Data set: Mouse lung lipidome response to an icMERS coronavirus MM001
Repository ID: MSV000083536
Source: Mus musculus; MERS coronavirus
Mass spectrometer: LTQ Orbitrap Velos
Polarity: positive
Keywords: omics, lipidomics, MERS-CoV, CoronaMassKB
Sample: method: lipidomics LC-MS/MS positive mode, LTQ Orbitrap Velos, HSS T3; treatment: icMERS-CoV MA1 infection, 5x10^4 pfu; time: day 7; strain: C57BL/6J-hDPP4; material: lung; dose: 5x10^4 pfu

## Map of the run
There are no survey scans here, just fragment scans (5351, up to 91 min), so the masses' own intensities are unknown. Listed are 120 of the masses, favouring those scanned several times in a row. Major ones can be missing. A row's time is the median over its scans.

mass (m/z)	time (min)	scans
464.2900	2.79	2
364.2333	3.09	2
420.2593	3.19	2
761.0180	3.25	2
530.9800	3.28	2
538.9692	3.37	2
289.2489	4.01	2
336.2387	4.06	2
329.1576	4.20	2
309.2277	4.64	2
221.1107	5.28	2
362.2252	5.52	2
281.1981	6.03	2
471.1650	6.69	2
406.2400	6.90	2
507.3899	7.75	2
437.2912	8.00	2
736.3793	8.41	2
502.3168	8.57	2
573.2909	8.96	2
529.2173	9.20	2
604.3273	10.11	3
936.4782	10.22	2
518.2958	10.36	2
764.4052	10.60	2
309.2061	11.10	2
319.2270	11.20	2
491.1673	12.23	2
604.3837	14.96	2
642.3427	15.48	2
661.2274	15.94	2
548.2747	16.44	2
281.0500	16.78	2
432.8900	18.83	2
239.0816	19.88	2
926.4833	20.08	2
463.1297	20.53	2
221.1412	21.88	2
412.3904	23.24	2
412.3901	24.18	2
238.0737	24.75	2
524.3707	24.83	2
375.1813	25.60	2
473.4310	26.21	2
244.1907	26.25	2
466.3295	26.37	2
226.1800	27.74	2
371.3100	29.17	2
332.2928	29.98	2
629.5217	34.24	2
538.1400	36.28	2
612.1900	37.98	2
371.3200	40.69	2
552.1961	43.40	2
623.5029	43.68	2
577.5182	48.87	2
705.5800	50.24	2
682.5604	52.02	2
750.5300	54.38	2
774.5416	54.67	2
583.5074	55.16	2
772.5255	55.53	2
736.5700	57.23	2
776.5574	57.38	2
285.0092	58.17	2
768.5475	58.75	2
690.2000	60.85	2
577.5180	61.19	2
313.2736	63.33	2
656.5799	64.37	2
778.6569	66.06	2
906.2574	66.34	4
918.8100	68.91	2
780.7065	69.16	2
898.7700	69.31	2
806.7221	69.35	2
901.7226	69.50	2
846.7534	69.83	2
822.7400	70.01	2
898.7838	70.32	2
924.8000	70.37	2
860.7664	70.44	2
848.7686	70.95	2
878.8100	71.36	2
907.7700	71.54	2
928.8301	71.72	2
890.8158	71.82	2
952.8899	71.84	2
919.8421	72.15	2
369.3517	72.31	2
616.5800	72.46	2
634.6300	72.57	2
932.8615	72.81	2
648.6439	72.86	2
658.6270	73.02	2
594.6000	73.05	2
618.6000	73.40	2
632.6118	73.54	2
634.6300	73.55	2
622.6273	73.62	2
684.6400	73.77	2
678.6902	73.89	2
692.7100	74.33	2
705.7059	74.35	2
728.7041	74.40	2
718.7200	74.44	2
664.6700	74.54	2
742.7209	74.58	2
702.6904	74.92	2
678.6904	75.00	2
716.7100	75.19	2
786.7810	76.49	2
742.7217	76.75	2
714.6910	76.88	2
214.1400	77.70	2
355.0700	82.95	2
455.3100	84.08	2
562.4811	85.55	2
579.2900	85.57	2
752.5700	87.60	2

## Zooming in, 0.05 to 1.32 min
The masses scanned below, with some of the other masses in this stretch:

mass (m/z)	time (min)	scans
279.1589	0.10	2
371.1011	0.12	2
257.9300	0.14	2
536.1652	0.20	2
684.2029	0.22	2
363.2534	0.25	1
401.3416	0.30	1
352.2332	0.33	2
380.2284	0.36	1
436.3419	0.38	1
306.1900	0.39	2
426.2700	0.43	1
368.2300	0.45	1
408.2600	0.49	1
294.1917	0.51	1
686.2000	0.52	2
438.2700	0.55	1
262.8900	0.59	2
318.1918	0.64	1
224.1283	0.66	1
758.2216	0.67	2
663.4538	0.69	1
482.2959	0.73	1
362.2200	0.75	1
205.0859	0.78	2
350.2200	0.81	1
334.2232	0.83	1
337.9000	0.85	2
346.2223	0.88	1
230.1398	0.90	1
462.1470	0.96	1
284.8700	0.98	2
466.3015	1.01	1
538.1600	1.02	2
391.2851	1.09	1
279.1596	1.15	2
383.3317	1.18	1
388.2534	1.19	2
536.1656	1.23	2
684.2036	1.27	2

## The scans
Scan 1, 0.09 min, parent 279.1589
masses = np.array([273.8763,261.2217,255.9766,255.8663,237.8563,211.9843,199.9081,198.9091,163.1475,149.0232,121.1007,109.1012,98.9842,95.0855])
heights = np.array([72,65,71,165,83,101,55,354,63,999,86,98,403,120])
Ion C16H23O4+, likely [M+H]+ of C16H22O4; structure open. Confidence 0.89.
Peak formulas, by exact mass: 163.1475: C12H19+ (loss of C4H4O4); 149.0232: C8H5O3+ (loss of C8H18O); 121.1007: C9H13+ (loss of C7H10O4); 109.1012: C8H13+ (loss of C8H10O4); 95.0855: C7H11+ (loss of C9H12O4)

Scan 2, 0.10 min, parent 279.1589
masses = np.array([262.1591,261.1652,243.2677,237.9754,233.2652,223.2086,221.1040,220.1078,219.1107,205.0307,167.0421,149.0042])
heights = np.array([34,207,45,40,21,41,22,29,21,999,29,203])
Ion formula C16H23O4+; adduct and structure open. This scan alone may not settle the call. Some main peaks are unassigned, so the spectrum may be mixed.

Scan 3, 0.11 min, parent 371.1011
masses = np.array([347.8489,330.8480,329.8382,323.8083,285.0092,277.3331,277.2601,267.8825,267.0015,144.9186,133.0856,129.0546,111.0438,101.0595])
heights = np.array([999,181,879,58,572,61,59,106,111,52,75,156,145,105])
Reads as siloxane background ion. Confidence 0.95.

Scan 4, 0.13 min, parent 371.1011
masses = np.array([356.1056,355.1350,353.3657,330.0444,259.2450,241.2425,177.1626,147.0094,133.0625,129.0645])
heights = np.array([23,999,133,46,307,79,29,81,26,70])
Reads as siloxane background ion. This scan alone may not settle the call. Confidence 0.93.

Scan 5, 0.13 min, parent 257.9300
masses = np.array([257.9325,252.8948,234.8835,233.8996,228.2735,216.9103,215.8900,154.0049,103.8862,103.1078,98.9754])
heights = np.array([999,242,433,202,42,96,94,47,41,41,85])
Reads as inorganic or metal-containing ion. Confidence 0.80.

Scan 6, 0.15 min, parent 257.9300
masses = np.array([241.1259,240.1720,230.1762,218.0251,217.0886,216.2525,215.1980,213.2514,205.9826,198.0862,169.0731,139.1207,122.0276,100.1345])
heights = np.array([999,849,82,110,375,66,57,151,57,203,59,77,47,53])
Reads as inorganic or metal-containing ion. This scan alone may not settle the call. Confidence 0.78.

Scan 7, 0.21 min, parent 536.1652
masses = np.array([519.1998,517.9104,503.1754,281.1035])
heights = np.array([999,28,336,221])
Reads as siloxane background ion. This scan alone may not settle the call. Confidence 0.93.

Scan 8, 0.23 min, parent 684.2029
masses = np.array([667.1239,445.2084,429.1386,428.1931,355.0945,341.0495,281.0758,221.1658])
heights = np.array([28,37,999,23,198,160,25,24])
Reads as siloxane background ion. This scan alone may not settle the call. Confidence 0.93.

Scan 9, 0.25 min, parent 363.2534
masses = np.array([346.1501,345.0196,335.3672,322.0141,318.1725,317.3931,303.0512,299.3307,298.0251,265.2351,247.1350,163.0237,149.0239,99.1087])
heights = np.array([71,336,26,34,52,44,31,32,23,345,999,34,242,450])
Best ion formula, uncertain: C22H35O4+.

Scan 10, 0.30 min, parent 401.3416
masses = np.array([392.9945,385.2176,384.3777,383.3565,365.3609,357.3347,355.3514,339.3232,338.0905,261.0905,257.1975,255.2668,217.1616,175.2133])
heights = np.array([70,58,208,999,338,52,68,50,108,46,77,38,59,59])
Best ion formula, uncertain: C27H45O2+. Some main peaks are unassigned, so the spectrum may be mixed.

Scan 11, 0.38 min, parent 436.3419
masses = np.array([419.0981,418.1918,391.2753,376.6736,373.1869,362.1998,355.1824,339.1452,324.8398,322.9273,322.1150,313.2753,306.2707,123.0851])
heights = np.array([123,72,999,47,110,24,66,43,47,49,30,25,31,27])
Best ion formula, uncertain: C26H46NO4+.

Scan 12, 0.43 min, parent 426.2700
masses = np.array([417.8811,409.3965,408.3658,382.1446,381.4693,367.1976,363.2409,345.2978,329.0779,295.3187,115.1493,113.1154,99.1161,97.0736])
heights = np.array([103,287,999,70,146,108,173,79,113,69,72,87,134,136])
Mass differences fit C3H9N to 367.1976. Small ions: 99.1161 C7H15+. No confident formula. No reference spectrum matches.

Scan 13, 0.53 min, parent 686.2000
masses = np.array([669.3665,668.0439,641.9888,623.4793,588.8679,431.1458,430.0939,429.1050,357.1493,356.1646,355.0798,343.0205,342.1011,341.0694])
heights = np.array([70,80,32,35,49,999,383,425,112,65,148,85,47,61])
Reads as siloxane background ion. This scan alone may not settle the call. Confidence 0.93.

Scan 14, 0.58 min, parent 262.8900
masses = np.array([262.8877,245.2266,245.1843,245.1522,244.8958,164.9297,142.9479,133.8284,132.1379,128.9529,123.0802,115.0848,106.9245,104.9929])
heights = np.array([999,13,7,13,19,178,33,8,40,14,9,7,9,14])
Reads as inorganic or metal-containing ion. Confidence 0.80.

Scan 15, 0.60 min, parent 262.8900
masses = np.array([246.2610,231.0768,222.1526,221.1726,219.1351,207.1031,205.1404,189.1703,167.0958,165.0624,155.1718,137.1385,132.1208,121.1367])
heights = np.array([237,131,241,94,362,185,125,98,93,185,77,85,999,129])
Reads as inorganic or metal-containing ion. This scan alone may not settle the call. Confidence 0.78.

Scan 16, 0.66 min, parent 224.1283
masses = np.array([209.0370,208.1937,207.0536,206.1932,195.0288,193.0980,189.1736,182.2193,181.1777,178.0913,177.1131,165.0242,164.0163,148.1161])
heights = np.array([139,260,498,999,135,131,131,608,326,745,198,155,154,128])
Best ion formula, uncertain: C12H18NO3+. This scan alone may not settle the call. Some main peaks are unassigned, so the spectrum may be mixed.

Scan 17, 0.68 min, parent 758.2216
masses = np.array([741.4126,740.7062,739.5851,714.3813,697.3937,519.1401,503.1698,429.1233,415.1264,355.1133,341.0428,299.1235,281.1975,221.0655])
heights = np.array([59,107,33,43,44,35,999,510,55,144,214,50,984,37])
Reads as siloxane background ion. This scan alone may not settle the call. Confidence 0.93.

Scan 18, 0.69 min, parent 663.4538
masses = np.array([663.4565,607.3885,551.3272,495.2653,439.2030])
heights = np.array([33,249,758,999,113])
[M+H]+ of C42H63O4P, probably Tris(2,4-di-tert-butylphenyl)phosphate, CC(C)(C)c1ccc(OP(=O)(Oc2ccc(C(C)(C)C)cc2C(C)(C)C)Oc2ccc(C(C)(C)C)cc2C(C)(C)C)c(C(C)(C)C)c1. Confidence 0.80.
Possible structures for C42H63O4P [M+H]+ (probability): Tris(2,4-di-tert-butylphenyl)phosphate, CC(C)(C)c1ccc(OP(=O)(Oc2ccc(C(C)(C)C)cc2C(C)(C)C)Oc2ccc(C(C)(C)C)cc2C(C)(C)C)c(C(C)(C)C)c1, p=80%; tris(3,5-ditert-butylphenyl) phosphate, CC(C)(C)c1cc(OP(=O)(Oc2cc(C(C)(C)C)cc(C(C)(C)C)c2)Oc2cc(C(C)(C)C)cc(C(C)(C)C)c2)cc(C(C)(C)C)c1, p=4%; not listed, p=16%
Peak formulas, by exact mass: 663.4565: precursor; 607.3885: C38H56O4P+ (loss of C4H8); 551.3272: C34H48O4P+ (loss of C8H16); 495.2653: C30H40O4P+ (loss of C12H24); 439.2030: C26H32O4P+

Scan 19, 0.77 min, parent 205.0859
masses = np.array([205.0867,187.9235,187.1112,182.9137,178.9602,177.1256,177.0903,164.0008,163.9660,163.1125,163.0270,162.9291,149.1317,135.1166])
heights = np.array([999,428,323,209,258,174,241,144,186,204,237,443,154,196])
Mass differences fit CO to 177.0903. No confident formula. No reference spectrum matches.

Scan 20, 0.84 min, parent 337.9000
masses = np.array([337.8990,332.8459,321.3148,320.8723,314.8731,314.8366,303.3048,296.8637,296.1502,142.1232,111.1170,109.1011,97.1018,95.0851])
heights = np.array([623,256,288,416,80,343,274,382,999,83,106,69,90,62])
Small ions: 111.1170 C8H15+, 109.1011 C8H13+, 97.1018 C7H13+, 95.0851 C7H11+. No confident formula. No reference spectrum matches.

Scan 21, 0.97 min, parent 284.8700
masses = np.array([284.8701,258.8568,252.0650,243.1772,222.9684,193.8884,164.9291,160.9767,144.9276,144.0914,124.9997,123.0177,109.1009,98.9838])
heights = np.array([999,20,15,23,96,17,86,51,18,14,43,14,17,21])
Reads as inorganic or metal-containing ion. Confidence 0.80.

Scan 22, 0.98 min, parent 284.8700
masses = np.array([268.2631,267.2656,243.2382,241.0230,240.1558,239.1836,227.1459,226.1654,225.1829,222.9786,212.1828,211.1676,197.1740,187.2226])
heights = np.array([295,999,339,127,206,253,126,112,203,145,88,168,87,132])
Reads as inorganic or metal-containing ion. This scan alone may not settle the call. Confidence 0.78.

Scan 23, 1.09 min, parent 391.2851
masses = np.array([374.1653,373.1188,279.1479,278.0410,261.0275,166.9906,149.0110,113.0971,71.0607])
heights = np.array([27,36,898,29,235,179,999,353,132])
Best ion formula, uncertain: C24H39O4+. This scan alone may not settle the call. Some main peaks are unassigned, so the spectrum may be mixed.

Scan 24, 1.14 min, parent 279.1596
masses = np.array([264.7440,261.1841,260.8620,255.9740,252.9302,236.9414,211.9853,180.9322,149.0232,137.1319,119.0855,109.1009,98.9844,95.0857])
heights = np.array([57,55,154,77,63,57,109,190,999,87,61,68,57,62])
Ion C16H23O4+, likely [M+H]+ of C16H22O4; structure open. Confidence 0.87.
Possible structures for C16H22O4 [M+H]+ (probability): Dibutyl phthalate, CCCCOC(=O)c1ccccc1C(=O)OCCCC, p=14%; not listed, p=86%
Peak formulas, by exact mass: 149.0232: C8H5O3+ (loss of C8H18O); 137.1319: C10H17+ (loss of C6H6O4); 119.0855: C9H11+ (loss of C7H12O4); 109.1009: C8H13+ (loss of C8H10O4); 95.0857: C7H11+ (loss of C9H12O4)

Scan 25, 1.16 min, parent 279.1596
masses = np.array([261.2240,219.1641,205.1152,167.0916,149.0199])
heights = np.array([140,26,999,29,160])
Ion formula C16H23O4+; adduct and structure open. This scan alone may not settle the call. Some main peaks are unassigned, so the spectrum may be mixed.

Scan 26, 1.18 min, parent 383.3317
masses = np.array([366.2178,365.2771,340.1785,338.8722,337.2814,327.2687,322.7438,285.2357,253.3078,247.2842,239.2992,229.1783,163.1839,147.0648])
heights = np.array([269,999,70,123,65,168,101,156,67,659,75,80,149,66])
Mass differences fit C4H8 to 327.2687. No confident formula. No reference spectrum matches.

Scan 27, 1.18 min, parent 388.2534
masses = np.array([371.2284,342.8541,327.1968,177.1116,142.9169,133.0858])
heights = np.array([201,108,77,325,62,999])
[M+NH4]+ of C16H34O9; probably Octaethylene glycol, OCCOCCOCCOCCOCCOCCOCCOCCO or a near isomer. Confidence 0.87. Class: Organooxygen compounds.
Possible structures for C16H34O9 [M+NH4]+ (probability): Octaethylene glycol, OCCOCCOCCOCCOCCOCCOCCOCCO, p=45%; not listed, p=55%
Peak formulas, by exact mass: 371.2284: C16H35O9+ (loss of NH3); 177.1116: C8H17O4+; 133.0858: C6H13O3+

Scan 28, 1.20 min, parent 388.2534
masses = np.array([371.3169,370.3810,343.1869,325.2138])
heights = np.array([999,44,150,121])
Ion formula C16H38NO9+; adduct and structure open. This scan alone may not settle the call. Some main peaks are unassigned, so the spectrum may be mixed.

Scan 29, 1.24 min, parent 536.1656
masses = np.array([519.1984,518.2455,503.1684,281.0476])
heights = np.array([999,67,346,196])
Reads as siloxane background ion. This scan alone may not settle the call. Confidence 0.93.

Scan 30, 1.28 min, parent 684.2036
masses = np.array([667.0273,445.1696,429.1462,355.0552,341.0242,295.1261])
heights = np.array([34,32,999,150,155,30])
Reads as siloxane background ion. This scan alone may not settle the call. Confidence 0.93.

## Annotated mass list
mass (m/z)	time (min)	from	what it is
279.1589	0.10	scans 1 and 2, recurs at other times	probably C16H22O4 [M+H]+ (perhaps background, or a peak's tail)
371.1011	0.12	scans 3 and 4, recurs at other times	probably a siloxane background ion (perhaps background, or a peak's tail)
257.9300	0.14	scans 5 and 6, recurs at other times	probably an inorganic or metal-containing ion (perhaps background, or a peak's tail)
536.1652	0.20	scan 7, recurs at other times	probably a siloxane background ion (perhaps background, or a peak's tail)
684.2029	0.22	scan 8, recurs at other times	probably a siloxane background ion (perhaps background, or a peak's tail)
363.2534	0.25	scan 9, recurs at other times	tentatively C22H35O4+ (perhaps background, or a peak's tail)
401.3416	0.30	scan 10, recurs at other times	tentatively C27H45O2+ (the spectrum may be mixed) (perhaps background, or a peak's tail)
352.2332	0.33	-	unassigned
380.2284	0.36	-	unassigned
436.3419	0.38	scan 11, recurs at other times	tentatively C26H46NO4+ (perhaps background, or a peak's tail)
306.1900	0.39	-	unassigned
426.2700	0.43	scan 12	unassigned
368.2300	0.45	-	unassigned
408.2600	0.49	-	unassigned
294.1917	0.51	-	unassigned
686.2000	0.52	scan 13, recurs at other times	probably a siloxane background ion (perhaps background, or a peak's tail)
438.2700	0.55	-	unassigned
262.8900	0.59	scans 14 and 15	probably an inorganic or metal-containing ion
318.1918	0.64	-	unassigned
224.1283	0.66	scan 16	tentatively C12H18NO3+ (the spectrum may be mixed)
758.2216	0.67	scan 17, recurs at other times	probably a siloxane background ion (perhaps background, or a peak's tail)
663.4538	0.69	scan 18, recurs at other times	likely Tris(2,4-di-tert-butylphenyl)phosphate, C42H63O4P [M+H]+, usually a lab contaminant (perhaps background, or a peak's tail)
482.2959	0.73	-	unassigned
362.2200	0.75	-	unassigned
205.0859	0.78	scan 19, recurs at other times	unassigned (perhaps background, or a peak's tail)
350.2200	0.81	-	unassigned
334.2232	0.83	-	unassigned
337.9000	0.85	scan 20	unassigned
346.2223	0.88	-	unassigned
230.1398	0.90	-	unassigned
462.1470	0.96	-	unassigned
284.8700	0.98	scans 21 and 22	probably an inorganic or metal-containing ion
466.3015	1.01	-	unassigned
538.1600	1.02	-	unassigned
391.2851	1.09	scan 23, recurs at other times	tentatively C24H39O4+ (the spectrum may be mixed) (perhaps background, or a peak's tail)
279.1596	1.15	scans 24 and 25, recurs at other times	probably C16H22O4 [M+H]+ (perhaps background, or a peak's tail)
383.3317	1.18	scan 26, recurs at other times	unassigned (perhaps background, or a peak's tail)
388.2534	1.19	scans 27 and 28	likely Octaethylene glycol or an isomer, C16H34O9 [M+NH4]+, usually a lab contaminant
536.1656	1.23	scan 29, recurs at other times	probably a siloxane background ion (perhaps background, or a peak's tail)
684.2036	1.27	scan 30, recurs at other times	probably a siloxane background ion (perhaps background, or a peak's tail)